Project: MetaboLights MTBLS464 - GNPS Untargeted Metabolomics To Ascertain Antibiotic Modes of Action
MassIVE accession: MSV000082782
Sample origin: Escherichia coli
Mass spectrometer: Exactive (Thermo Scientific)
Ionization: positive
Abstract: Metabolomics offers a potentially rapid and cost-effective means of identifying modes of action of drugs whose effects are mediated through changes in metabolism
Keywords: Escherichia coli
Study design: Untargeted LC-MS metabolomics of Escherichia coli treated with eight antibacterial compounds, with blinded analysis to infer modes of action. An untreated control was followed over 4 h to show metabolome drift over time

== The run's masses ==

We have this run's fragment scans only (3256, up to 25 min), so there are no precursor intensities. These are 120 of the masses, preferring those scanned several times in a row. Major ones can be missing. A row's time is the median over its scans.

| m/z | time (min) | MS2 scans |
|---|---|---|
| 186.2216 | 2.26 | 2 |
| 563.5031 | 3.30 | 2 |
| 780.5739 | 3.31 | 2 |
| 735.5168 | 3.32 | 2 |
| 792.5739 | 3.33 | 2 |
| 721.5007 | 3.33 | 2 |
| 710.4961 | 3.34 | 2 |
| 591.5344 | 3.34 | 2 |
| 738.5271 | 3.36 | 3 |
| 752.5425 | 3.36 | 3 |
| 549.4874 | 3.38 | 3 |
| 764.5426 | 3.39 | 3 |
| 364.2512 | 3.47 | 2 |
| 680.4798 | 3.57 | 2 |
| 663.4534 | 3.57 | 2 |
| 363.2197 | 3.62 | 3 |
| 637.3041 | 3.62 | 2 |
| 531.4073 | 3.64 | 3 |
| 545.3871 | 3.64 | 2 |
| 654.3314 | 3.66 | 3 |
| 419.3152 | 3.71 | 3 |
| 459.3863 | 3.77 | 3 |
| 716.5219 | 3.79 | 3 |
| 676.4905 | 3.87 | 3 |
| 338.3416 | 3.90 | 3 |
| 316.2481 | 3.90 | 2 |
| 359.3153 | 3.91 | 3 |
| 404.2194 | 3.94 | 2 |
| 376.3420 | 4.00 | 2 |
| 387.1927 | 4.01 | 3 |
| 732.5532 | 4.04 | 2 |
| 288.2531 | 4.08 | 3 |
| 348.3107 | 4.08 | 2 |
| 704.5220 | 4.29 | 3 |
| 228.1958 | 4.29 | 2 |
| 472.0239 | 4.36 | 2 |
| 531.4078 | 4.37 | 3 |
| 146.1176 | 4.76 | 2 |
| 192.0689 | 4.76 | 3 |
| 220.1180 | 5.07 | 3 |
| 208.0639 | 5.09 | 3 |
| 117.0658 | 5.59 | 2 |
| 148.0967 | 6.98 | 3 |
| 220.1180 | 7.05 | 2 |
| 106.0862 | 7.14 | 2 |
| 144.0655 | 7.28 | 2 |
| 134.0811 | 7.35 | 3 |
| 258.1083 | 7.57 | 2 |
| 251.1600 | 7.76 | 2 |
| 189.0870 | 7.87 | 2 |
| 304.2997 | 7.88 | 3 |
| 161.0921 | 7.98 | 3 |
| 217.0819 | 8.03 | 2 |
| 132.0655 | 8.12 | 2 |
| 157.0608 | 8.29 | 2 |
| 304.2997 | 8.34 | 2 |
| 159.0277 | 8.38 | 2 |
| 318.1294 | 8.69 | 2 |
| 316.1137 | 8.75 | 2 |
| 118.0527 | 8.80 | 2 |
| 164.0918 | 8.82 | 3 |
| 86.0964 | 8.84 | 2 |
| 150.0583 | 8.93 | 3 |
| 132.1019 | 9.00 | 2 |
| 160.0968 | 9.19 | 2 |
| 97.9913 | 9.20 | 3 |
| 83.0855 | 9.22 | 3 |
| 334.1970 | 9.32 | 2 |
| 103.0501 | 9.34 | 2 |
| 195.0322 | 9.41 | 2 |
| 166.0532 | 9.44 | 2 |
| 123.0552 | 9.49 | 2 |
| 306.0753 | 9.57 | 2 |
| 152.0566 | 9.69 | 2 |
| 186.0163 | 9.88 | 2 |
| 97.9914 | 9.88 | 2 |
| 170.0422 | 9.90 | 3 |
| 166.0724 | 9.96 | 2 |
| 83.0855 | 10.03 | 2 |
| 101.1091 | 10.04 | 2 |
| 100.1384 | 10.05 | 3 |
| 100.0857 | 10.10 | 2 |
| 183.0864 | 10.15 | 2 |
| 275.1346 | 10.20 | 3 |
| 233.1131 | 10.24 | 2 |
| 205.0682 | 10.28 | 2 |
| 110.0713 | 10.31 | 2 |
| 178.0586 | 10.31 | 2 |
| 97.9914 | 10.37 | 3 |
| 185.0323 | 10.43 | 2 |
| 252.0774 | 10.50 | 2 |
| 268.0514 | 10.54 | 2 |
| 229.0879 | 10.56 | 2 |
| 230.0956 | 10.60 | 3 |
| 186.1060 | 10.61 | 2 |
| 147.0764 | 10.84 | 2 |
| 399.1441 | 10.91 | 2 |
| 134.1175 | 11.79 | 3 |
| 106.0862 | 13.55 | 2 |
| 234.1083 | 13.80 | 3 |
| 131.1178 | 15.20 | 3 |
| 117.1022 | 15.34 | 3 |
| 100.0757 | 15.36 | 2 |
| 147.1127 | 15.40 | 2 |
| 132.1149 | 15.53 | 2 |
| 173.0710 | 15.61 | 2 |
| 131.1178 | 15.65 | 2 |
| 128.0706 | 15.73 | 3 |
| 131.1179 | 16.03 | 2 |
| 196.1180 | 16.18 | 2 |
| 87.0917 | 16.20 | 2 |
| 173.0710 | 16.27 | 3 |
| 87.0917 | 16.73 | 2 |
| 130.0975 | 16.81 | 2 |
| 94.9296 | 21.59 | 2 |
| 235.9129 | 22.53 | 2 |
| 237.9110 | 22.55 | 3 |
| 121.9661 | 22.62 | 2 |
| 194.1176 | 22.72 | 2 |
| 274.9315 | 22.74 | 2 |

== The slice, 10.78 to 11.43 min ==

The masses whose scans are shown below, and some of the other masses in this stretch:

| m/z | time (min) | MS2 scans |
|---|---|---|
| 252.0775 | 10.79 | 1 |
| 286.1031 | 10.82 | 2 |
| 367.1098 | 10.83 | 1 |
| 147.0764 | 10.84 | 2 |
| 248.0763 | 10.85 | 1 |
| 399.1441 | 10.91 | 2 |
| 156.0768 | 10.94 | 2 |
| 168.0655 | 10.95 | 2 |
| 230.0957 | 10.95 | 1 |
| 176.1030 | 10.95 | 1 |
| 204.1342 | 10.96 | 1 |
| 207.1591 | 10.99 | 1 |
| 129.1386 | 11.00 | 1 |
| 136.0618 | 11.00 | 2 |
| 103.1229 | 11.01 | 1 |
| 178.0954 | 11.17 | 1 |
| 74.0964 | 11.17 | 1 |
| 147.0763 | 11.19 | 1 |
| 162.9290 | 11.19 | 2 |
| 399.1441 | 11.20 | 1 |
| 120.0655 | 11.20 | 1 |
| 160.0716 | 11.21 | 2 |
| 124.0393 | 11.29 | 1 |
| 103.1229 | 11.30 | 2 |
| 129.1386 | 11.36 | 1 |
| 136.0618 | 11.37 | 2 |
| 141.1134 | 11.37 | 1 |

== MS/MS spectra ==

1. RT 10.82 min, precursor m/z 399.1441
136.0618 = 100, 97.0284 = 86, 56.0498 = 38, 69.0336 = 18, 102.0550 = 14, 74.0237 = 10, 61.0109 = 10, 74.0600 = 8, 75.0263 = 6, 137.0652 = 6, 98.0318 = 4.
C15H23N6O5S, seen as [M]+. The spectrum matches S-adenosyl-L-methionine, C[S+](CCC(N)C(=O)O)CC1OC(n2cnc3c(N)ncnc32)C(O)C1O (MSI level 2). No standard was run, so an isomer is possible. (5-deoxyribonucleosides).
Peaks: 56.0498 = C3H6N+; 61.0109 = C2H5S+; 69.0336 = C4H5O+; 74.0237 = C2H4NO2+; 74.0600 = C3H8NO+; 75.0263 = C3H7S+; 97.0284 = C5H5O2+; 102.0550 = C4H8NO2+; 136.0618 = C5H6N5+ protonated adenine

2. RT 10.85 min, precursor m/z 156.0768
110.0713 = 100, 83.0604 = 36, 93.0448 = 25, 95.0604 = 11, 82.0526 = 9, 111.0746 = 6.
histidine, C6H9N3O2, [M+H]+, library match (level 2). SMILES NC(Cc1c[nH]cn1)C(=O)O A positional isomer or stereoisomer could give the same spectrum. Compound class: Organic acids and derivatives > Carboxylic acids and derivatives.
Peaks: 83.0604 = C4H7N2+ (C2H3NO2 lost); 93.0448 = C5H5N2+ (CH5NO2 lost); 95.0604 = C5H7N2+ (CH3NO2 lost); 110.0713 = C5H8N3+ histidine immonium

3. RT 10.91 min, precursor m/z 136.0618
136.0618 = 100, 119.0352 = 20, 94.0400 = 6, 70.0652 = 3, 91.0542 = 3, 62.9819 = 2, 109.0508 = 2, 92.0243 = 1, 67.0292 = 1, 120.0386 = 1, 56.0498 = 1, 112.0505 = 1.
Precursor loses NH3 to 119.0352. Tentative formulas, best first: C5H6N5+, score 0.97. The first would be C5H5N5 as [M+H]+. Assuming C5H6N5+: fragment formulas: 119.0352 C5H3N4+, 109.0508 C4H5N4+, 94.0400 C4H4N3+, 92.0243 C4H2N3+, 67.0292 C3H3N2+. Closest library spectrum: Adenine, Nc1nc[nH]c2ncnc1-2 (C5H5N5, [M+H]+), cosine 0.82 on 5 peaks; too weak to name it.

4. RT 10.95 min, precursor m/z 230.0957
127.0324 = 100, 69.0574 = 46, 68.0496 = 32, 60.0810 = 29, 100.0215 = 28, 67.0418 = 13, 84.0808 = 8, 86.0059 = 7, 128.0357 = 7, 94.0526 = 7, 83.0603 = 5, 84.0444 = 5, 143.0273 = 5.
Putatively Ergothioneine (C9H15N3O2S, [M+H]+): C[N+](C)(C)C(Cc1c[nH]c(=S)[nH]1)C(=O)[O-] No standard was run, so an isomer is possible. Class: Organic acids and derivatives / Carboxylic acids and derivatives.
Peaks: 60.0810 = C3H10N+ protonated trimethylamine; 68.0496 = C4H6N+; 83.0603 = C4H7N2+; 86.0059 = C3H4NS+; 100.0215 = C4H6NS+; 127.0324 = C5H7N2S+; 143.0273 = C5H7N2OS+ (C4H9NO lost)

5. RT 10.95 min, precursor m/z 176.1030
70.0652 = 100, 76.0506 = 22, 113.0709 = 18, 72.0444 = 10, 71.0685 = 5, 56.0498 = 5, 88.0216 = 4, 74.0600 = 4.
C6H13N3O3, [M+H]+: Citrulline or an isomer (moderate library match). NC(=O)NCCCC(N)C(=O)O. (Organic acids and derivatives > Carboxylic acids and derivatives).
Peaks: 70.0652 = C4H8N+; 113.0709 = C5H9N2O+ (CH5NO2 lost)

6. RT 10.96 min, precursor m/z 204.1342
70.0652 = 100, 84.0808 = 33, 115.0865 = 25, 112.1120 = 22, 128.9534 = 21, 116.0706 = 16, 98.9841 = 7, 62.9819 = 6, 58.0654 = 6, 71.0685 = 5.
C8H18N3O3+; most likely C8H17N3O3 as [M+H]+. No structure assigned. Estimated probability 0.80. Class: Carboxylic acids and derivatives.
Peaks: 58.0654 = C3H8N+; 70.0652 = C4H8N+; 84.0808 = C5H10N+; 112.1120 = C7H14N+ (CH4N2O3 lost); 115.0865 = C5H11N2O+ (C3H7NO2 lost); 116.0706 = C5H10NO2+ (C3H8N2O lost)
Ranked candidates for C8H17N3O3 [M+H]+: 5-amino-2-(3-aminopropanoylamino)pentanoic acid, NCCCC(NC(=O)CCN)C(=O)O 0.32; 5-amino-2-[[(2S)-2-aminopropanoyl]amino]pentanoic acid, CC(N)C(=O)NC(CCCN)C(=O)O 0.03; none of these 0.65

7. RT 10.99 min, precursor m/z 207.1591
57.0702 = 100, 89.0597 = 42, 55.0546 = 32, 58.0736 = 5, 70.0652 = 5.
[M+H]+ of C10H22O4; best candidate, uncertain: Triethylene glycol monobutyl ether, CCCCOCCOCCOCCO. Estimated probability 0.57. Class: Organooxygen compounds.
Peaks: 55.0546 = C4H7+; 57.0702 = C4H9+; 89.0597 = C4H9O2+
Ranked candidates for C10H22O4 [M+H]+: Triethylene glycol monobutyl ether, CCCCOCCOCCOCCO 0.57; none of these 0.43

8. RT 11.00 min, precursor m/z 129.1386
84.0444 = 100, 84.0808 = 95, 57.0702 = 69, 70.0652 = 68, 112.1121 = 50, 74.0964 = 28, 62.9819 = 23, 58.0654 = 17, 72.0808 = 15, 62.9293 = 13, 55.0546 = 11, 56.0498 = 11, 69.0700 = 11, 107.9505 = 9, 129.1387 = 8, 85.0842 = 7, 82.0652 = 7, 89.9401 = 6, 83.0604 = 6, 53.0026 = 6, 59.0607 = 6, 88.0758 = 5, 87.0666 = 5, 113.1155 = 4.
The ion is C7H17N2+. Estimated probability 0.96.
Peaks: 55.0546 = C4H7+ (C3H10N2 lost); 56.0498 = C3H6N+ (C4H11N lost); 57.0702 = C4H9+ (C3H8N2 lost); 58.0654 = C3H8N+ (C4H9N lost); 59.0607 = C2H7N2+ (C5H10 lost); 69.0700 = C5H9+ (C2H8N2 lost); 70.0652 = C4H8N+ (C3H9N lost); 72.0808 = C4H10N+ (C3H7N lost); 74.0964 = C4H12N+ (C3H5N lost); 84.0808 = C5H10N+ (C2H7N lost); 112.1121 = C7H14N+ (NH3 lost); 129.1387 = precursor

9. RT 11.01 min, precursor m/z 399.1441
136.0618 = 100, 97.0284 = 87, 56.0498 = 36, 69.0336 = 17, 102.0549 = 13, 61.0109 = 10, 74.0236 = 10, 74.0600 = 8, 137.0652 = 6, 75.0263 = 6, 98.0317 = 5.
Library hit: S-adenosyl-L-methionine; C15H23N6O5S; [M]+; n1cnc(N)c2ncn(C3OC(C[S+](C)CCC(N)C(=O)O)C(O)C3O)c12. Regioisomers cannot be ruled out by MS2. Belongs to Nucleosides, nucleotides, and analogues / 5-deoxyribonucleosides.
Peaks: 56.0498 = C3H6N+; 61.0109 = C2H5S+; 69.0336 = C4H5O+; 74.0236 = C2H4NO2+; 74.0600 = C3H8NO+; 75.0263 = C3H7S+; 97.0284 = C5H5O2+; 102.0549 = C4H8NO2+; 136.0618 = C5H6N5+ protonated adenine

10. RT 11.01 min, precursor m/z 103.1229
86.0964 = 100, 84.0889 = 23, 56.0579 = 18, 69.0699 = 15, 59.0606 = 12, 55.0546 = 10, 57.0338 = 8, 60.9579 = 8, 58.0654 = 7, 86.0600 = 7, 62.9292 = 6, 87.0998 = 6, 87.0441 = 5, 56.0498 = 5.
C5H15N2+; most likely C5H14N2 as [M+H]+. No structure assigned. Estimated probability 0.95. Class: Organonitrogen compounds.
Peaks: 55.0546 = C4H7+; 56.0498 = C3H6N+; 58.0654 = C3H8N+ (C2H7N lost); 59.0606 = C2H7N2+ (C3H8 lost); 86.0964 = C5H12N+ (NH3 lost)
Ranked candidates for C5H14N2 [M+H]+: Cadaverine, NCCCCCN 0.24; none of these 0.76

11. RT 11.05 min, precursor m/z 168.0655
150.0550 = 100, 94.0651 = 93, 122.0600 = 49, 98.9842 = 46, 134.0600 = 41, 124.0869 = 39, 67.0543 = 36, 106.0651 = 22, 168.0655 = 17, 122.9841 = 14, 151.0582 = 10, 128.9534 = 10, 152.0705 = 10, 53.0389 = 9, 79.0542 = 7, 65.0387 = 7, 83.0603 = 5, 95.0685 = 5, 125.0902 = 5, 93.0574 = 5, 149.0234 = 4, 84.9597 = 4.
The ion is C8H10NO3+. Estimated probability 1.00.
Peaks: 53.0389 = C4H5+; 65.0387 = C5H5+; 67.0543 = C5H7+; 79.0542 = C6H7+ (C2H3NO3 lost); 94.0651 = C6H8N+ (C2H2O3 lost); 106.0651 = C7H8N+ (CH2O3 lost); 122.0600 = C7H8NO+ (CH2O2 lost); 150.0550 = C8H8NO2+ (H2O lost); 168.0655 = precursor

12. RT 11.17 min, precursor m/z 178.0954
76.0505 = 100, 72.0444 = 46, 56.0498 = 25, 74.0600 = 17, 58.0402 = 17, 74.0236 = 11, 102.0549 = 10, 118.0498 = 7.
By mass alone: 118.0498 C4H8NO3+, 102.0549 C4H8NO2+, 74.0600 C3H8NO+, 72.0444 C3H6NO+, 56.0498 C3H6N+.

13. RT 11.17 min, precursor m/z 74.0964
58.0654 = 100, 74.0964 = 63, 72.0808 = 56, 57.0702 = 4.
C4H12N+; most likely C4H11N as [M+H]+. No structure assigned. Estimated probability 0.98. Class: Organonitrogen compounds.
Peaks: 57.0702 = C4H9+ (NH3 lost); 58.0654 = C3H8N+ (CH4 lost); 74.0964 = precursor
Ranked candidates for C4H11N [M+H]+: N,N-Dimethylethylamine, CCN(C)C 0.27; Diethylamine, CCNCC 0.17; none of these 0.56

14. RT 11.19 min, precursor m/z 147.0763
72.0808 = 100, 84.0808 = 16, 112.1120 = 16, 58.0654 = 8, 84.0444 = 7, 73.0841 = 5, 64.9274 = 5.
The ion is C5H11N2O3+. Estimated probability 1.00. Class: Carboxylic acids and derivatives.
Peaks: 58.0654 = C3H8N+ (C2H3NO3 lost); 72.0808 = C4H10N+ (CHNO3 lost); 84.0444 = C4H6NO+ (CH5NO2 lost)

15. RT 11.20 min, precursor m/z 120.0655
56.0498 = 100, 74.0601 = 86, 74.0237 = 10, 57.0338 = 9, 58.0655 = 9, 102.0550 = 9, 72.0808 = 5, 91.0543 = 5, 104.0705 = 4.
C4H10NO3+; most likely C4H9NO3 as [M+H]+. No structure assigned. Estimated probability 0.97. Class: Carboxylic acids and derivatives.
Peaks: 56.0498 = C3H6N+ (CH2O2 + H2O lost); 57.0338 = C3H5O+ (CH5NO2 lost); 58.0655 = C3H8N+ (CH2O3 lost); 74.0237 = C2H4NO2+ (C2H6O lost); 74.0601 = C3H8NO+ (CH2O2 lost); 102.0550 = C4H8NO2+ (H2O lost)

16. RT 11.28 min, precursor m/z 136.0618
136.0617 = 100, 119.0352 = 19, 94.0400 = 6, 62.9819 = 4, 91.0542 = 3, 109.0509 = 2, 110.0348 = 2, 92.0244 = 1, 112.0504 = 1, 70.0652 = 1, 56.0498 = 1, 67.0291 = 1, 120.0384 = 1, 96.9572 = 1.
The ion is C5H6N5+. Estimated probability 0.98. Class: Imidazopyrimidines. A better scan would help confirm this.
Peaks: 67.0291 = C3H3N2+ (C2H3N3 lost); 92.0244 = C4H2N3+ (CH4N2 lost); 94.0400 = C4H4N3+ (CH2N2 lost); 109.0509 = C4H5N4+ (HCN lost); 119.0352 = C5H3N4+ (NH3 lost); 136.0617 = precursor

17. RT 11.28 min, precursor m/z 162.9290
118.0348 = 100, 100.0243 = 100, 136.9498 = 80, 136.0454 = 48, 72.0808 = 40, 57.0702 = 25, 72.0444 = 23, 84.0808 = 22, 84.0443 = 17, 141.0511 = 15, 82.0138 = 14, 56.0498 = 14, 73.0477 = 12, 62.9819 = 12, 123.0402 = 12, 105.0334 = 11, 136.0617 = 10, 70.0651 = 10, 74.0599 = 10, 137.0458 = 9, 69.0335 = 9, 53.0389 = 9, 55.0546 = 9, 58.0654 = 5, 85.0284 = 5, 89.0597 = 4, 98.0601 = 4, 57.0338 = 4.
Unassigned.

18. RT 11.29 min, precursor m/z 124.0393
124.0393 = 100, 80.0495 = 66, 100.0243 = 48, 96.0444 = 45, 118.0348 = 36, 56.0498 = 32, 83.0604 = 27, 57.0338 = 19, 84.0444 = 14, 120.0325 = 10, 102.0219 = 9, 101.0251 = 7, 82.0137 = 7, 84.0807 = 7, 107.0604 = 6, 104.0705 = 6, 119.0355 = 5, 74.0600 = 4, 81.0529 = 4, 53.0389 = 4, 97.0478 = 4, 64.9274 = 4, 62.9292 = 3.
[M+H]+ of C6H5NO2; best candidate, uncertain: nicotinic acid, O=C(O)c1cccnc1. Estimated probability 0.56. Class: Pyridines and derivatives.
Peaks: 53.0389 = C4H5+ (C2HNO2 lost); 57.0338 = C3H5O+ (C3HNO lost); 80.0495 = C5H6N+ (CO2 lost); 96.0444 = C5H6NO+ (CO lost); 124.0393 = precursor
Ranked candidates for C6H5NO2 [M+H]+: nicotinic acid, O=C(O)c1cccnc1 0.56; Isonicotinic acid, O=C(O)c1ccncc1 0.08; none of these 0.36

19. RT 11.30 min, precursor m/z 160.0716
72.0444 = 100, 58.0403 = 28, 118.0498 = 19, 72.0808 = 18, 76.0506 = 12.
The ion is C5H10N3O3+. Estimated probability 0.95.
Peaks: 72.0444 = C3H6NO+ (C2H4N2O2 lost); 72.0808 = C4H10N+ (CN2O3 lost); 118.0498 = C4H8NO3+ (CH2N2 lost)

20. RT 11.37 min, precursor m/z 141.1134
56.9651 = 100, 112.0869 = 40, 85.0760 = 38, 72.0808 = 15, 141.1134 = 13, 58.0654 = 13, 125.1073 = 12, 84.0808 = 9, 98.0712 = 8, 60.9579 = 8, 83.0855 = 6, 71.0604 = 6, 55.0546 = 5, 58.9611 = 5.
The ion is C6H13N4+.

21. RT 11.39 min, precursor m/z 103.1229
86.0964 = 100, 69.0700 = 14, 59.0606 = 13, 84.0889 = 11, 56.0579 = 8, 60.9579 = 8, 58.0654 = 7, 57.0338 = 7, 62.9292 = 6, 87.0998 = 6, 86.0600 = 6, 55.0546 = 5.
C5H15N2+; most likely C5H14N2 as [M+H]+. No structure assigned. Estimated probability 0.95. Class: Organonitrogen compounds.
Peaks: 55.0546 = C4H7+; 58.0654 = C3H8N+ (C2H7N lost); 59.0606 = C2H7N2+ (C3H8 lost); 86.0964 = C5H12N+ (NH3 lost)
Ranked candidates for C5H14N2 [M+H]+: Cadaverine, NCCCCCN 0.24; none of these 0.76

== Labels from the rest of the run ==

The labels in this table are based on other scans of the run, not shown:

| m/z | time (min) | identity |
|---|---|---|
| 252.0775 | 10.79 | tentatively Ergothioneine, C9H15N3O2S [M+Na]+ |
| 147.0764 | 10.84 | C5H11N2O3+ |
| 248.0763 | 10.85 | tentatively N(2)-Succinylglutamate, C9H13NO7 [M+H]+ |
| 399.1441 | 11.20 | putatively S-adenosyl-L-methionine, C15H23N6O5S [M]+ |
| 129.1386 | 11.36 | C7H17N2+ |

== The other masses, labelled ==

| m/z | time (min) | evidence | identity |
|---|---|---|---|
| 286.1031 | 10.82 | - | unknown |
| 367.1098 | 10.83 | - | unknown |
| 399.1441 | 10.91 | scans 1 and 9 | putatively S-adenosyl-L-methionine, C15H23N6O5S [M]+ |
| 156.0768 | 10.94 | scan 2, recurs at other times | putatively histidine, C6H9N3O2 [M+H]+ (perhaps background, or a peak's tail) |
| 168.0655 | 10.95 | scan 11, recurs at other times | C8H10NO3+ (perhaps background, or a peak's tail) |
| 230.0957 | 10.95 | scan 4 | putatively Ergothioneine, C9H15N3O2S [M+H]+ |
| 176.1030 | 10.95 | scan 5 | tentatively Citrulline or an isomer, C6H13N3O3 [M+H]+ |
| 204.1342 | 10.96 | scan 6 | probably C8H17N3O3 [M+H]+ |
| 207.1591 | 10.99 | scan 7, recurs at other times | tentatively Triethylene glycol monobutyl ether, C10H22O4 [M+H]+, usually a lab contaminant (perhaps background, or a peak's tail) |
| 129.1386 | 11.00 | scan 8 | C7H17N2+ |
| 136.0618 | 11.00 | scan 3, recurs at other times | unknown (perhaps background, or a peak's tail) |
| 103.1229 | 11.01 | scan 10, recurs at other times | probably C5H14N2 [M+H]+ (perhaps background, or a peak's tail) |
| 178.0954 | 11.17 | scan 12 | unknown |
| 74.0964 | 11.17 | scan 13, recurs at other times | probably C4H11N [M+H]+ (perhaps background, or a peak's tail) |
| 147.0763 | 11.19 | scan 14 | C5H11N2O3+ |
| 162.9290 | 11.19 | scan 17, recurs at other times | unknown (perhaps background, or a peak's tail) |
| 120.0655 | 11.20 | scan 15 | probably C4H9NO3 [M+H]+ |
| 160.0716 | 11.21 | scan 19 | C5H10N3O3+ |
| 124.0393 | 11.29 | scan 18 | tentatively nicotinic acid, C6H5NO2 [M+H]+ |
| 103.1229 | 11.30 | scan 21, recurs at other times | probably C5H14N2 [M+H]+ (perhaps background, or a peak's tail) |
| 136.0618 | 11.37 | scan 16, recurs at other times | probably C5H6N5+ (perhaps background, or a peak's tail) |
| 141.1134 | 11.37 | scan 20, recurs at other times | probably C6H13N4+ (perhaps background, or a peak's tail) |